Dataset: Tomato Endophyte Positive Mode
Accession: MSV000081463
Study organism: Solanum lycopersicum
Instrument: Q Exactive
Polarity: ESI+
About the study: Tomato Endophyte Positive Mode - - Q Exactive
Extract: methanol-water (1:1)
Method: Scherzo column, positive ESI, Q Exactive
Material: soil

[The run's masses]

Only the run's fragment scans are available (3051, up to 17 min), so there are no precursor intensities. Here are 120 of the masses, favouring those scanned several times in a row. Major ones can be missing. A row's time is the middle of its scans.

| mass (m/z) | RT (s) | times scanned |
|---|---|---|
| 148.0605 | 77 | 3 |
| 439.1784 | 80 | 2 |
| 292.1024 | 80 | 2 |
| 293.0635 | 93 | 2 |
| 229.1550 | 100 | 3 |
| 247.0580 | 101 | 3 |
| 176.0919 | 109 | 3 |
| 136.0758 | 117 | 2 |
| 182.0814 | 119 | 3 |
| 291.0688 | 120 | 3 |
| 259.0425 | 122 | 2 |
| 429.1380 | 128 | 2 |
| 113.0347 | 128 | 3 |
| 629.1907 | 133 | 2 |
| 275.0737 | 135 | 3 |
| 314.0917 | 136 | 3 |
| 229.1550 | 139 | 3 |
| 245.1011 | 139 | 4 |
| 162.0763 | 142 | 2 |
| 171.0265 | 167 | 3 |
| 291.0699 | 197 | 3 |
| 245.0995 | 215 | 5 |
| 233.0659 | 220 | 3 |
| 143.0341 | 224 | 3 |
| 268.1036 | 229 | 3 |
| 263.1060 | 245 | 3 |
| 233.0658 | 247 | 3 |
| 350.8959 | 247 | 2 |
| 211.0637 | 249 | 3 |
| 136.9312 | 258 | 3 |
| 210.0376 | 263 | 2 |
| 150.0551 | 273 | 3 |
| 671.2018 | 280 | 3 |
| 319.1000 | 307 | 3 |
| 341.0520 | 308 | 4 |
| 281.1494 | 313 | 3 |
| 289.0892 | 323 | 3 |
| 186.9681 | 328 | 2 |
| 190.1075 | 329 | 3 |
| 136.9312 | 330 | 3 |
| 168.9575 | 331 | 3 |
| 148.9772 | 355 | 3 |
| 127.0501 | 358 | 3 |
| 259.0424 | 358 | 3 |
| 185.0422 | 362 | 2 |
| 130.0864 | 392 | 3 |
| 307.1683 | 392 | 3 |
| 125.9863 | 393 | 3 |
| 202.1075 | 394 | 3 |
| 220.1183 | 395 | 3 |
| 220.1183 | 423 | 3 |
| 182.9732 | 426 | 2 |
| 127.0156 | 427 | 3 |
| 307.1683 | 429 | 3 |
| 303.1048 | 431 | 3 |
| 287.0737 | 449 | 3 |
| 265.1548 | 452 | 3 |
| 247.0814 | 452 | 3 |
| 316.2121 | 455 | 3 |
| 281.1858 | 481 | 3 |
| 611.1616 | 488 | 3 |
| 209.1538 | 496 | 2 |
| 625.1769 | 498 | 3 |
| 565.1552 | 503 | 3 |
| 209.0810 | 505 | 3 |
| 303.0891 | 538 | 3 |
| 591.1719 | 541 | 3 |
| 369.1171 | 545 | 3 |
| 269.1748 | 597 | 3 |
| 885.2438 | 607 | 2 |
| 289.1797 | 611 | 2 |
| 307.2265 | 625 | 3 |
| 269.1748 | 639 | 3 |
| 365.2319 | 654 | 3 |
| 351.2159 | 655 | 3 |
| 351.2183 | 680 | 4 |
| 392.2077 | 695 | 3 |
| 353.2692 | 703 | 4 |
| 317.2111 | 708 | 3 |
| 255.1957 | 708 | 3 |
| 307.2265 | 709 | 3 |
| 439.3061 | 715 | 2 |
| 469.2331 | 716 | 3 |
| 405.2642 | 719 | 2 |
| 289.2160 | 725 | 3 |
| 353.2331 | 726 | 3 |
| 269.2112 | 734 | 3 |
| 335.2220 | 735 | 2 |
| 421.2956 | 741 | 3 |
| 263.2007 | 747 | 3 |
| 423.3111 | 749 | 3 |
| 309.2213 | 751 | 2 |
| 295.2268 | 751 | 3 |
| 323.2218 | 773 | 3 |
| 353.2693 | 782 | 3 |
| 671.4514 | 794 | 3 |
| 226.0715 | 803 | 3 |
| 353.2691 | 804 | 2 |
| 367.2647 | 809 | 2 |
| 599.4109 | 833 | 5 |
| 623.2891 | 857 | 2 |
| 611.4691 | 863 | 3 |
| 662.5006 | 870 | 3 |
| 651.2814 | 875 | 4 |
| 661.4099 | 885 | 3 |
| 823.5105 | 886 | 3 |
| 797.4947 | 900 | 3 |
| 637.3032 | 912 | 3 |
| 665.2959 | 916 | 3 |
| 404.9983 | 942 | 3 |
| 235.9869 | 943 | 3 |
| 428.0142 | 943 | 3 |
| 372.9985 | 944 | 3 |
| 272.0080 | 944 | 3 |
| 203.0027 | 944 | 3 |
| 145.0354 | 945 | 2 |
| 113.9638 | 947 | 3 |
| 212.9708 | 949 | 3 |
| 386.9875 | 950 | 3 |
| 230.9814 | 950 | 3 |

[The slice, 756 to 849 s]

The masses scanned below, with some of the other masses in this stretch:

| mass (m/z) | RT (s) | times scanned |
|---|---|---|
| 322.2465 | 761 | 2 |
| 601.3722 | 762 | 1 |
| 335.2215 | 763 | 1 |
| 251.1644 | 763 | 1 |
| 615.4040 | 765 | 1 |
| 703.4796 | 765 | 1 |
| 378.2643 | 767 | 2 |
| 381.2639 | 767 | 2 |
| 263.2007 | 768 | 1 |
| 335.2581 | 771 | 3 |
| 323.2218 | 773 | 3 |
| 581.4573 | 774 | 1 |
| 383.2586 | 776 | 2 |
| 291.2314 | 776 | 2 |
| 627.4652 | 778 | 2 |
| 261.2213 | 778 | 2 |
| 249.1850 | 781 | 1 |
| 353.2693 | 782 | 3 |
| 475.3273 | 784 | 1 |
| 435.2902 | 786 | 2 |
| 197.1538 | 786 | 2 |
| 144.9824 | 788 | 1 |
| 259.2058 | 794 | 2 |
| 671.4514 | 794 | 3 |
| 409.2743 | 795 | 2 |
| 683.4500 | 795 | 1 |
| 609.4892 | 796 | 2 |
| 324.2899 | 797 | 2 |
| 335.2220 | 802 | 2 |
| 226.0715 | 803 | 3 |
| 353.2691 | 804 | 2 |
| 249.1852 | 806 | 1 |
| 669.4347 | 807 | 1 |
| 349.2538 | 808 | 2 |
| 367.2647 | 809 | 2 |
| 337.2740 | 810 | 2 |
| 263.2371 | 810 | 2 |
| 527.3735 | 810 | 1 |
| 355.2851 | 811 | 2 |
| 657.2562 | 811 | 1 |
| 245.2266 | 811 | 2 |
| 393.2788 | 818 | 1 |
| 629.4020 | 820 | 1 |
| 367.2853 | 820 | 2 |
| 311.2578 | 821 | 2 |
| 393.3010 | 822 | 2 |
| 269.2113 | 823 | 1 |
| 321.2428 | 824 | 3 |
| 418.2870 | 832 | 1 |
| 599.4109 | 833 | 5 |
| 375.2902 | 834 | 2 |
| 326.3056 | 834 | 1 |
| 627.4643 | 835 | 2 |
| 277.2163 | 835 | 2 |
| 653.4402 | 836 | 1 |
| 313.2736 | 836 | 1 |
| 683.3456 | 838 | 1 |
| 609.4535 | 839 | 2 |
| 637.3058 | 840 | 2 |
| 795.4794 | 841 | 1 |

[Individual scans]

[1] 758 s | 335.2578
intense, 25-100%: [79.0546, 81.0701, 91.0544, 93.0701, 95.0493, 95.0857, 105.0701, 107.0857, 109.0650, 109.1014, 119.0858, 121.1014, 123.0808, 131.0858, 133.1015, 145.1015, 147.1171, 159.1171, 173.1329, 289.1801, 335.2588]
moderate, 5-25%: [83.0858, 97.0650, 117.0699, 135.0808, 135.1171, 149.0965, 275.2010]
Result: A weak lead: MG 18:3, C21H36O4, [M+H-H2O]+. Confidence 0.66.
Assigned peaks: 79.0546 C6H7+; 81.0701 C6H9+; 83.0858 C6H11+; 91.0544 C7H7+; 93.0701 C7H9+; 95.0493 C6H7O+; 95.0857 C7H11+; 97.0650 C6H9O+; 105.0701 C8H9+; 107.0857 C8H11+; 109.0650 C7H9O+; 109.1014 C8H13+; 117.0699 C9H9+; 119.0858 C9H11+; 121.1014 C9H13+; 123.0808 C8H11O+; 131.0858 C10H11+; 133.1015 C10H13+; 135.0808 C9H11O+; 135.1171 C10H15+; 145.1015 C11H13+; 147.1171 C11H15+; 149.0965 C10H13O+; 159.1171 C12H15+; 173.1329 C13H17+; 275.2010 C18H27O2+ (loss of C3H8O); 335.2588 precursor

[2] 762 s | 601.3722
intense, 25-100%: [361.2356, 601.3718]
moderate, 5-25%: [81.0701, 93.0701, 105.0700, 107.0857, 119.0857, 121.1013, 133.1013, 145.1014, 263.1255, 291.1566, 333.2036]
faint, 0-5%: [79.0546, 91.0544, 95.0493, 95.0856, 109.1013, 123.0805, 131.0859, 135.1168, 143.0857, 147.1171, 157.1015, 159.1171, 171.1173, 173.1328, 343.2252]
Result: Ranked ion formulas (unconfirmed): C33H54NaO8+, score 0.50. Top candidate: [M+Na]+ of C33H54O8. Assuming C33H54NaO8+: fragment formulas: 361.2356 C20H34NaO4+, 343.2252 C20H32NaO3+, 333.2036 C18H30NaO4+, 291.1566 C15H24NaO4+, 263.1255 C13H20NaO4+, 173.1328 C13H17+, 171.1173 C13H15+, 159.1171 C12H15+, 157.1015 C12H13+, 147.1171 C11H15+, 145.1014 C11H13+, 143.0857 C11H11+, 135.1168 C10H15+, 133.1013 C10H13+, 131.0859 C10H11+, 123.0805 C8H11O+, 121.1013 C9H13+, 119.0857 C9H11+, 109.1013 C8H13+, 107.0857 C8H11+, 105.0700 C8H9+, 95.0856 C7H11+, 95.0493 C6H7O+, 93.0701 C7H9+, 91.0544 C7H7+, 81.0701 C6H9+, 79.0546 C6H7+.

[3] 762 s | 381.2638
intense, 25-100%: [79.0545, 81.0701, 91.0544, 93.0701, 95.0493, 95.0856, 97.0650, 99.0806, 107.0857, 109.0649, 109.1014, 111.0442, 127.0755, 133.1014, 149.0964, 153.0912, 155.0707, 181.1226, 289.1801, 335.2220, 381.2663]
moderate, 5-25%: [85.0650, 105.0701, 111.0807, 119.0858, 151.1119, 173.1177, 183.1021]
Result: Likely formula C22H36O5 ([M+H]+, ion C22H37O5+). Confidence 0.78.
Assigned peaks: 79.0545 C6H7+; 81.0701 C6H9+; 85.0650 C5H9O+; 91.0544 C7H7+; 93.0701 C7H9+; 95.0493 C6H7O+; 95.0856 C7H11+; 97.0650 C6H9O+; 99.0806 C6H11O+; 105.0701 C8H9+; 107.0857 C8H11+; 109.0649 C7H9O+; 109.1014 C8H13+; 111.0442 C6H7O2+; 111.0807 C7H11O+; 119.0858 C9H11+; 127.0755 C7H11O2+; 133.1014 C10H13+; 149.0964 C10H13O+; 151.1119 C10H15O+; 153.0912 C9H13O2+; 155.0707 C8H11O3+; 173.1177 C9H17O3+; 181.1226 C11H17O2+; 183.1021 C10H15O3+; 335.2220 C20H31O4+ (loss of C2H6O); 381.2663 precursor

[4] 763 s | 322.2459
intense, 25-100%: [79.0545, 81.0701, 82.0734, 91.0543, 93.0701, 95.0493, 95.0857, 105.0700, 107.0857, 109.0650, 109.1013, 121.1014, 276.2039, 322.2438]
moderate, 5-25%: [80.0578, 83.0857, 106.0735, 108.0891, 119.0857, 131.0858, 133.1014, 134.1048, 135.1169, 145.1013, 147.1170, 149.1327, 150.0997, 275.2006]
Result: Ion formula probably C20H33O3+. The selected precursor is its M+1 isotope peak. Confidence 0.57.

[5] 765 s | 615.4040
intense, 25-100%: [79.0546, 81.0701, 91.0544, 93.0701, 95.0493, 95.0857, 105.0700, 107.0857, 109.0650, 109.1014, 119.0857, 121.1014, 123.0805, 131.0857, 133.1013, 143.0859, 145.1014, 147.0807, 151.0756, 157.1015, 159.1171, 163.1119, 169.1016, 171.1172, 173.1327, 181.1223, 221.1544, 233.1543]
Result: Ion formula probably C40H55O5+. Confidence 0.68.
Assigned peaks: 79.0546 C6H7+; 81.0701 C6H9+; 91.0544 C7H7+; 93.0701 C7H9+; 95.0493 C6H7O+; 95.0857 C7H11+; 105.0700 C8H9+; 107.0857 C8H11+; 109.0650 C7H9O+; 109.1014 C8H13+; 119.0857 C9H11+; 121.1014 C9H13+; 123.0805 C8H11O+; 131.0857 C10H11+; 133.1013 C10H13+; 143.0859 C11H11+; 145.1014 C11H13+; 147.0807 C10H11O+; 151.0756 C9H11O2+; 157.1015 C12H13+; 159.1171 C12H15+; 163.1119 C11H15O+; 169.1016 C13H13+; 171.1172 C13H15+; 173.1327 C13H17+; 181.1223 C11H17O2+; 221.1544 C14H21O2+; 233.1543 C15H21O2+

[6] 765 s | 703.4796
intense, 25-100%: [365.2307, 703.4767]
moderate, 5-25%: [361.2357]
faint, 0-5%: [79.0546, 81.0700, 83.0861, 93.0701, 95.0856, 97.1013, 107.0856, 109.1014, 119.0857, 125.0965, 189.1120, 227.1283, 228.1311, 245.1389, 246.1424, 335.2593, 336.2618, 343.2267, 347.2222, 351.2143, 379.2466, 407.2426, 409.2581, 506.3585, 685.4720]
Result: Fragments with one fitting formula: 125.0965 C8H13O+, 107.0856 C8H11+, 97.1013 C7H13+, 95.0856 C7H11+, 93.0701 C7H9+, 81.0700 C6H9+.

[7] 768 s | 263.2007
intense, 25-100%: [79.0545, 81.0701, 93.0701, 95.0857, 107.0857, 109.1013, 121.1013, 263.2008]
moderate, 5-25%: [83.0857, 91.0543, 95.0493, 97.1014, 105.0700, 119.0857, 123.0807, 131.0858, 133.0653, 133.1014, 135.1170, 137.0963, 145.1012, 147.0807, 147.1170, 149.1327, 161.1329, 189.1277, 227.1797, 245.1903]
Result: A weak lead: FA 17:3;O, C17H28O3, [M+H-H2O]+. Confidence 0.55.
Assigned peaks: 79.0545 C6H7+; 81.0701 C6H9+; 83.0857 C6H11+; 91.0543 C7H7+; 93.0701 C7H9+; 95.0493 C6H7O+; 95.0857 C7H11+; 97.1014 C7H13+; 105.0700 C8H9+; 107.0857 C8H11+; 109.1013 C8H13+; 119.0857 C9H11+; 121.1013 C9H13+; 123.0807 C8H11O+; 131.0858 C10H11+; 133.0653 C9H9O+; 133.1014 C10H13+; 135.1170 C10H15+; 137.0963 C9H13O+; 145.1012 C11H13+; 147.0807 C10H11O+; 147.1170 C11H15+; 149.1327 C11H17+; 161.1329 C12H17+; 189.1277 C13H17O+ (loss of C4H10O); 227.1797 C17H23+ (loss of 2 H2O); 245.1903 C17H25O+ (loss of H2O); 263.2008 precursor

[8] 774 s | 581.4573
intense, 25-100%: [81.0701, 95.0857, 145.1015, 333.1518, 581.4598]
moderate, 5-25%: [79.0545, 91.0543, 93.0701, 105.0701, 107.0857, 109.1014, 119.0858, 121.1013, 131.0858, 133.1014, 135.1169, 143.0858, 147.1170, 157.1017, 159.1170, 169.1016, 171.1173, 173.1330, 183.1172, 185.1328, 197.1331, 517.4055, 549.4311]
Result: Composition C38H61O4+; not identified further. Confidence 0.93.
Assigned peaks: 79.0545 C6H7+; 81.0701 C6H9+; 91.0543 C7H7+; 93.0701 C7H9+; 95.0857 C7H11+; 105.0701 C8H9+; 107.0857 C8H11+; 109.1014 C8H13+; 119.0858 C9H11+; 121.1013 C9H13+; 131.0858 C10H11+; 133.1014 C10H13+; 135.1169 C10H15+; 143.0858 C11H11+; 145.1015 C11H13+; 147.1170 C11H15+; 157.1017 C12H13+; 159.1170 C12H15+; 169.1016 C13H13+; 171.1173 C13H15+; 173.1330 C13H17+; 183.1172 C14H15+; 185.1328 C14H17+; 197.1331 C15H17+; 517.4055 C36H53O2+; 549.4311 C37H57O3+ (loss of CH4O); 581.4598 precursor

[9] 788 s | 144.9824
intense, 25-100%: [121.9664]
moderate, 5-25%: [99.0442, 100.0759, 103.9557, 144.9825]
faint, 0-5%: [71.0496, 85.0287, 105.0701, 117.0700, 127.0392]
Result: Not annotated.

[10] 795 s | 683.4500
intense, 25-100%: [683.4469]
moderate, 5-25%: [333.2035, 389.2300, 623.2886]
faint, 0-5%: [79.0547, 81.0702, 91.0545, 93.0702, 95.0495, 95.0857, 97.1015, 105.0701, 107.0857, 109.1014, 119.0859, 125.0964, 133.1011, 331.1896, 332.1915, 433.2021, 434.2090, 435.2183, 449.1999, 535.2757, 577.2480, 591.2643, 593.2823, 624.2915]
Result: Ion formula probably C39H64NaO8+. Confidence 0.57.
Assigned peaks: 79.0547 C6H7+; 81.0702 C6H9+; 91.0545 C7H7+; 93.0702 C7H9+; 95.0495 C6H7O+; 95.0857 C7H11+; 97.1015 C7H13+; 105.0701 C8H9+; 107.0857 C8H11+; 109.1014 C8H13+; 119.0859 C9H11+; 125.0964 C8H13O+; 133.1011 C10H13+; 333.2035 C18H30NaO4+; 389.2300 C21H34NaO5+; 683.4469 precursor

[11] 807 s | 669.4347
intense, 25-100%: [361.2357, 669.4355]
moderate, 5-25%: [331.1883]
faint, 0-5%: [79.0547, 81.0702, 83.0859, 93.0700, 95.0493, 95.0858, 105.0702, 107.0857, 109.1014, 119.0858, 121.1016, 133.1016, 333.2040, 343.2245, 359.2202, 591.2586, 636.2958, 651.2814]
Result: Likely formula C38H62O8 ([M+Na]+, ion C38H62NaO8+). Confidence 0.87.
Assigned peaks: 81.0702 C6H9+; 93.0700 C7H9+; 109.1014 C8H13+; 331.1883 C18H28NaO4+; 333.2040 C18H30NaO4+; 343.2245 C20H32NaO3+; 359.2202 C20H32NaO4+; 361.2357 C20H34NaO4+; 669.4355 precursor

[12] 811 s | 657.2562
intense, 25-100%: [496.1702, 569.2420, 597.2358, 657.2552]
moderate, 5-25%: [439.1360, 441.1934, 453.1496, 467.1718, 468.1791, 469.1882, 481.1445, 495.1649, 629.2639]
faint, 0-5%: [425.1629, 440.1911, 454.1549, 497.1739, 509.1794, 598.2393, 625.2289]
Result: Likely formula C35H36N4O9 ([M+H]+, ion C35H37N4O9+). Confidence 0.71.
Assigned peaks: 441.1934 C26H25N4O3+; 453.1496 C32H21O3+; 481.1445 C33H21O4+; 496.1702 C25H26N3O8+; 597.2358 C33H33N4O7+ (loss of C2H4O2); 625.2289 C34H33N4O8+ (loss of CH4O); 629.2639 C34H37N4O8+ (loss of CO); 657.2552 precursor

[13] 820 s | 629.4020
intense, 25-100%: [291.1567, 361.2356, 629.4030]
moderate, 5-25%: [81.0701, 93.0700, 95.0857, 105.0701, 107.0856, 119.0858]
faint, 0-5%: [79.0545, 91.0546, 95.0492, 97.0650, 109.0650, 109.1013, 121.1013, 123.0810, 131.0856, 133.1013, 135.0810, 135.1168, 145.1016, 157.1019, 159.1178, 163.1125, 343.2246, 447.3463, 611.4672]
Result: Ranked ion formulas (unconfirmed): C35H58NaO8+, score 0.24. Fragments with one fitting formula: 145.1016 C11H13+, 133.1013 C10H13+, 131.0856 C10H11+, 121.1013 C9H13+, 119.0858 C9H11+, 109.1013 C8H13+, 107.0856 C8H11+, 105.0701 C8H9+, 95.0857 C7H11+, 93.0700 C7H9+, 81.0701 C6H9+, 79.0545 C6H7+.

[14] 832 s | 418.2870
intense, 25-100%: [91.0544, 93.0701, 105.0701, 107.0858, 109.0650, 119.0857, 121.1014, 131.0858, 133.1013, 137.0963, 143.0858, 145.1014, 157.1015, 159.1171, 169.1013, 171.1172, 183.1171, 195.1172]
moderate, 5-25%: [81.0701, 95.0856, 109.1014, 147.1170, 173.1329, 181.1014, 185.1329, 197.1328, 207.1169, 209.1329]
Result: Ranked ion formulas (unconfirmed): C25H41NO2P+, score 0.13. Fragments with one fitting formula: 173.1329 C13H17+, 171.1172 C13H15+, 169.1013 C13H13+, 159.1171 C12H15+, 157.1015 C12H13+, 147.1170 C11H15+, 145.1014 C11H13+, 143.0858 C11H11+, 137.0963 C9H13O+, 133.1013 C10H13+, 131.0858 C10H11+, 121.1014 C9H13+, 119.0857 C9H11+, 109.1014 C8H13+, 109.0650 C7H9O+, 107.0858 C8H11+, 105.0701 C8H9+, 95.0856 C7H11+, 93.0701 C7H9+, 91.0544 C7H7+, 81.0701 C6H9+. Commonly read as 91.0544 (benzyl or tropylium), though other structures fit.

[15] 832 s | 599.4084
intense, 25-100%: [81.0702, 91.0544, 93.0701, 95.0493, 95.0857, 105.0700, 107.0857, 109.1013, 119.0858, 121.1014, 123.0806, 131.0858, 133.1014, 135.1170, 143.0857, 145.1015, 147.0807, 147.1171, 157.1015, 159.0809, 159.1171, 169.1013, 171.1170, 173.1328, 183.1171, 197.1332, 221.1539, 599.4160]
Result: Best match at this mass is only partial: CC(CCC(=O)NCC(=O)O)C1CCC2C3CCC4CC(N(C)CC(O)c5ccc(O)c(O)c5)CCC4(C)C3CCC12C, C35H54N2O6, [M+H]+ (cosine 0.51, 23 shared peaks). Ranked ion formulas (unconfirmed): C40H55O4+, score 0.56; C35H55N2O6+, score 0.09. Top candidate: [M+H]+ of C40H54O4. Assuming C40H55O4+: assigned ions: 221.1539 C14H21O2+, 197.1332 C15H17+, 183.1171 C14H15+, 173.1328 C13H17+, 171.1170 C13H15+, 169.1013 C13H13+, 159.1171 C12H15+, 159.0809 C11H11O+, 157.1015 C12H13+, 147.1171 C11H15+, 147.0807 C10H11O+, 145.1015 C11H13+, 143.0857 C11H11+, 135.1170 C10H15+, 133.1014 C10H13+, 131.0858 C10H11+, 123.0806 C8H11O+, 121.1014 C9H13+, 119.0858 C9H11+, 109.1013 C8H13+, 107.0857 C8H11+, 105.0700 C8H9+, 95.0857 C7H11+, 95.0493 C6H7O+, 93.0701 C7H9+, 91.0544 C7H7+, 81.0702 C6H9+.

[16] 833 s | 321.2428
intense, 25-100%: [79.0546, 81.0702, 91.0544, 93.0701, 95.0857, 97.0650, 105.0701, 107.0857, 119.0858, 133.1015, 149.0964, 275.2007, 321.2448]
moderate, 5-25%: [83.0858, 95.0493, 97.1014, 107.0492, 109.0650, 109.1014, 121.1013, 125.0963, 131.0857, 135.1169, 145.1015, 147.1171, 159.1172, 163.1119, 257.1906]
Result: A weak lead: FA 18:4;O ethyl ester, C20H32O3, [M+H]+. Confidence 0.69.
Assigned peaks: 79.0546 C6H7+; 81.0702 C6H9+; 83.0858 C6H11+; 91.0544 C7H7+; 93.0701 C7H9+; 95.0493 C6H7O+; 95.0857 C7H11+; 97.0650 C6H9O+; 97.1014 C7H13+; 105.0701 C8H9+; 107.0492 C7H7O+; 107.0857 C8H11+; 109.0650 C7H9O+; 109.1014 C8H13+; 119.0858 C9H11+; 121.1013 C9H13+; 125.0963 C8H13O+; 131.0857 C10H11+; 133.1015 C10H13+; 135.1169 C10H15+; 145.1015 C11H13+; 147.1171 C11H15+; 149.0964 C10H13O+; 159.1172 C12H15+; 163.1119 C11H15O+; 257.1906 C18H25O+; 275.2007 C18H27O2+ (loss of C2H6O); 321.2448 precursor

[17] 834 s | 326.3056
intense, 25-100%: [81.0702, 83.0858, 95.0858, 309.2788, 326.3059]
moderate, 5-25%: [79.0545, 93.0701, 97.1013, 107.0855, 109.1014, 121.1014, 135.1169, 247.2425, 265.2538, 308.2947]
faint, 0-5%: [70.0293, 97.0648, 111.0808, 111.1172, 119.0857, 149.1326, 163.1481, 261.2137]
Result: A weak lead: NAE 18:1, C20H39NO2, [M+H]+. Confidence 0.53.
Assigned peaks: 79.0545 C6H7+; 81.0702 C6H9+; 83.0858 C6H11+; 93.0701 C7H9+; 95.0858 C7H11+; 97.0648 C6H9O+; 97.1013 C7H13+; 107.0855 C8H11+; 109.1014 C8H13+; 111.0808 C7H11O+; 111.1172 C8H15+; 121.1014 C9H13+; 135.1169 C10H15+; 149.1326 C11H17+; 163.1481 C12H19+; 247.2425 C18H31+; 265.2538 C18H33O+ (loss of C2H7NO); 308.2947 C20H38NO+ (loss of H2O); 309.2788 C20H37O2+ (loss of NH3); 326.3059 precursor

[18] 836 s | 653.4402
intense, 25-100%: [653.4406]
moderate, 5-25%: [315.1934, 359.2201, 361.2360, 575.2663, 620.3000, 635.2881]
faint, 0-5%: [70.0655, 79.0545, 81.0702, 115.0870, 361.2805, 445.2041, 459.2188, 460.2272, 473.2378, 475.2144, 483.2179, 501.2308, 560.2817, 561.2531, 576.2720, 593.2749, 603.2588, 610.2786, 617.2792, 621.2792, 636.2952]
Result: Fragments with one fitting formula: 115.0870 C5H11N2O+, 81.0702 C6H9+, 79.0545 C6H7+, 70.0655 C4H8N+. Commonly read as 70.0655 (proline immonium), though other structures fit.

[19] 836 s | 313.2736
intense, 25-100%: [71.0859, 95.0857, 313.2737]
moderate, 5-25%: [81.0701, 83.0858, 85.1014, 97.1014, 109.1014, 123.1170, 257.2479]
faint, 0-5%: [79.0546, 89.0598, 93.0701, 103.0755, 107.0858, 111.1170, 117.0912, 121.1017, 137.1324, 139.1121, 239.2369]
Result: Likely the lipid MG 16:0 (C19H38O4, [M+H-H2O]+). Confidence 0.79.
Assigned peaks: 71.0859 C5H11+; 79.0546 C6H7+; 81.0701 C6H9+; 83.0858 C6H11+; 85.1014 C6H13+; 95.0857 C7H11+; 97.1014 C7H13+; 103.0755 C5H11O2+; 109.1014 C8H13+; 111.1170 C8H15+; 123.1170 C9H15+; 137.1324 C10H17+; 239.2369 C16H31O+ (loss of C3H6O2); 257.2479 C16H33O2+ (loss of C3H4O); 313.2737 precursor

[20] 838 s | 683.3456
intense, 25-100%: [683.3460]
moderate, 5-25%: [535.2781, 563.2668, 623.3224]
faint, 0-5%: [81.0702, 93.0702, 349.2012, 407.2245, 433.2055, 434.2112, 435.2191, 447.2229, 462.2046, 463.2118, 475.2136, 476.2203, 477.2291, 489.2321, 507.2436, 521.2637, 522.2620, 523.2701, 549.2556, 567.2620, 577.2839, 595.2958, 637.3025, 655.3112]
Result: Mass differences fit C2H6O to 637.3025. Fragments with one fitting formula: 93.0702 C7H9+, 81.0702 C6H9+.

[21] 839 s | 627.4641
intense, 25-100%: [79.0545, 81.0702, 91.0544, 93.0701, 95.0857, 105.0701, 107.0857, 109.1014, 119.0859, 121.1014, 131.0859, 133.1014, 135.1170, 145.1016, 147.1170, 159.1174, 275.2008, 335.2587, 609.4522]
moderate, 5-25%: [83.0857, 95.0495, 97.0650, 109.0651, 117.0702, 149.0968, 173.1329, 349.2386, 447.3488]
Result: Ion formula probably C39H63O6+. Confidence 0.76.
Assigned peaks: 79.0545 C6H7+; 81.0702 C6H9+; 83.0857 C6H11+; 91.0544 C7H7+; 93.0701 C7H9+; 95.0495 C6H7O+; 95.0857 C7H11+; 97.0650 C6H9O+; 105.0701 C8H9+; 107.0857 C8H11+; 109.0651 C7H9O+; 109.1014 C8H13+; 117.0702 C9H9+; 119.0859 C9H11+; 121.1014 C9H13+; 131.0859 C10H11+; 133.1014 C10H13+; 135.1170 C10H15+; 145.1016 C11H13+; 147.1170 C11H15+; 149.0968 C10H13O+; 159.1174 C12H15+; 173.1329 C13H17+; 275.2008 C18H27O2+; 335.2587 C21H35O3+; 349.2386 C21H33O4+; 447.3488 C28H47O4+; 609.4522 C39H61O5+ (loss of H2O)

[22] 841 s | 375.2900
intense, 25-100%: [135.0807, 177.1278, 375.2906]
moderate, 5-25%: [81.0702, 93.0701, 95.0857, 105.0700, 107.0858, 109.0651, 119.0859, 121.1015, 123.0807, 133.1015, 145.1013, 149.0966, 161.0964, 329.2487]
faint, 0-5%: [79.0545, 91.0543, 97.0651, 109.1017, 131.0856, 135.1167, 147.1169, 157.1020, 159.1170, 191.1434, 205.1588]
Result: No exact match. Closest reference: 5-(1,2,4a,5-tetramethyl-7-oxo-3,4,8,8a-tetrahydro-2H-naphthalen-1-yl)-3-methylpentanoic acid, CC1=CC(=O)CC2C1(C)CCC(C)C2(C)CCC(C)CC(=O)O ([M+H]+ 321.2424), shifted by +54.0470 (+C4H6). So [M+H]+ of C24H38O3. The formula is firmer than the structure.
Assigned peaks: 79.0545 C6H7+; 81.0702 C6H9+; 91.0543 C7H7+; 93.0701 C7H9+; 95.0857 C7H11+; 97.0651 C6H9O+; 105.0700 C8H9+; 107.0858 C8H11+; 109.0651 C7H9O+; 109.1017 C8H13+; 119.0859 C9H11+; 121.1015 C9H13+; 123.0807 C8H11O+; 131.0856 C10H11+; 133.1015 C10H13+; 135.0807 C9H11O+; 135.1167 C10H15+; 145.1013 C11H13+; 147.1169 C11H15+; 149.0966 C10H13O+; 159.1170 C12H15+; 177.1278 C12H17O+; 191.1434 C13H19O+; 205.1588 C14H21O+; 375.2906 precursor

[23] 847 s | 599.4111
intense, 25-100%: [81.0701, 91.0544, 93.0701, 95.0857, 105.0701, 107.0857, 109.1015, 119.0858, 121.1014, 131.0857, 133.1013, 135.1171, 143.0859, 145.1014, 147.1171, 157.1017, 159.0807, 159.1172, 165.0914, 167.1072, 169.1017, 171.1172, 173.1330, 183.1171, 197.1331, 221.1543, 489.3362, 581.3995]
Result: Composition C40H55O4+; not identified further. Confidence 0.94. Likely class: Prenol lipids.
Assigned peaks: 81.0701 C6H9+; 91.0544 C7H7+; 93.0701 C7H9+; 95.0857 C7H11+; 105.0701 C8H9+; 107.0857 C8H11+; 109.1015 C8H13+; 119.0858 C9H11+; 121.1014 C9H13+; 131.0857 C10H11+; 133.1013 C10H13+; 135.1171 C10H15+; 143.0859 C11H11+; 145.1014 C11H13+; 147.1171 C11H15+; 157.1017 C12H13+; 159.0807 C11H11O+; 159.1172 C12H15+; 165.0914 C10H13O2+; 167.1072 C10H15O2+; 169.1017 C13H13+; 171.1172 C13H15+; 173.1330 C13H17+; 183.1171 C14H15+; 197.1331 C15H17+; 221.1543 C14H21O2+; 489.3362 C33H45O3+; 581.3995 C40H53O3+ (loss of H2O)

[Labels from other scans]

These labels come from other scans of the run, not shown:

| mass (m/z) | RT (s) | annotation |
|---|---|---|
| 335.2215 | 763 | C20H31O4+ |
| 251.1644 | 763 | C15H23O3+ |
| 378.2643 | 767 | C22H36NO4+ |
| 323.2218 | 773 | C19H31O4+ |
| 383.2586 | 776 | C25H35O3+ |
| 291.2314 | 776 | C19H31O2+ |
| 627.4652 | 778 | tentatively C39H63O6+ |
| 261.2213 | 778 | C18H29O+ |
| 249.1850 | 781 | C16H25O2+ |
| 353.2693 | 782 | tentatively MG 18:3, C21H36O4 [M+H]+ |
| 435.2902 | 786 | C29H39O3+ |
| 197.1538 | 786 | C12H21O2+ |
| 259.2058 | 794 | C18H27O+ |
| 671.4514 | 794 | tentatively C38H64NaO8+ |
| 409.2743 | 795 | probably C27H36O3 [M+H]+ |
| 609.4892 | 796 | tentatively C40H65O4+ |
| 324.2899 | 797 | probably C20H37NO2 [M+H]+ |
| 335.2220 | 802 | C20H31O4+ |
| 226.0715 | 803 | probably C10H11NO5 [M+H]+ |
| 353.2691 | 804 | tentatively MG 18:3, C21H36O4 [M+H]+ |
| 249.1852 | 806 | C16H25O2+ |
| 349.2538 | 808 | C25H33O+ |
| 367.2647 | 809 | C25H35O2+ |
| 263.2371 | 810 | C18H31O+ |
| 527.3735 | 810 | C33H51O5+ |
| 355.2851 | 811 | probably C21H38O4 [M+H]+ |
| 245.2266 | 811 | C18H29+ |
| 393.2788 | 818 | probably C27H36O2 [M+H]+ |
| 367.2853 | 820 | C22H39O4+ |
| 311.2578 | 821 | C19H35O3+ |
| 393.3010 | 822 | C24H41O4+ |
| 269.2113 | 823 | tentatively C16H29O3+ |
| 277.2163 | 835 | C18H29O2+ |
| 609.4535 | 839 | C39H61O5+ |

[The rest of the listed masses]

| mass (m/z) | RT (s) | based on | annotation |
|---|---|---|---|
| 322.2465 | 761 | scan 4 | perhaps an isotope peak of C20H33O3+ |
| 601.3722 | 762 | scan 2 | unassigned |
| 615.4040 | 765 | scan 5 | tentatively C40H55O5+ |
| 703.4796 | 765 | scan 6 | unassigned |
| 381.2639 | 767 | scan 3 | probably C22H36O5 [M+H]+ |
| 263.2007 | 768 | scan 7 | tentatively FA 17:3;O, C17H28O3 [M+H-H2O]+ |
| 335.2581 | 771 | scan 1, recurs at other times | tentatively MG 18:3, C21H36O4 [M+H-H2O]+ (perhaps background, or a peak's tail) |
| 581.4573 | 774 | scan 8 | C38H61O4+ |
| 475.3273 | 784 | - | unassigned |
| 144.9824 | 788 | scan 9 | unassigned |
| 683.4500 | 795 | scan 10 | tentatively C39H64NaO8+ |
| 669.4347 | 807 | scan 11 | probably C38H62O8 [M+Na]+ |
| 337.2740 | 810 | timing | probably [M+H-H2O]+ of the molecule that gives 355.2851 (C21H38O4) |
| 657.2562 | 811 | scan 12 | probably C35H36N4O9 [M+H]+ |
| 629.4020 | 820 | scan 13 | unassigned |
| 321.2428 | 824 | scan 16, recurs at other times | tentatively FA 18:4;O ethyl ester, C20H32O3 [M+H]+ (perhaps background, or a peak's tail) |
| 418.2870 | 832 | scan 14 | unassigned |
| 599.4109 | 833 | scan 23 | C40H55O4+ |
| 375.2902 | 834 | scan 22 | probably C24H38O3 [M+H]+ |
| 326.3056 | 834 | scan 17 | tentatively NAE 18:1, C20H39NO2 [M+H]+ |
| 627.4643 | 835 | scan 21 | tentatively C39H63O6+ |
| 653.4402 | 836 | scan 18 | unassigned |
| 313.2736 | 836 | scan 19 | likely MG 16:0, C19H38O4 [M+H-H2O]+ |
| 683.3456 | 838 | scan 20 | unassigned |
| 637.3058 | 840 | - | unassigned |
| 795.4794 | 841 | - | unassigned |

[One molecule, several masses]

- At 811 s, 2 masses probably come from one molecule, C21H38O4: 355.2851 [M+H]+ and 337.2740 [M+H-H2O]+.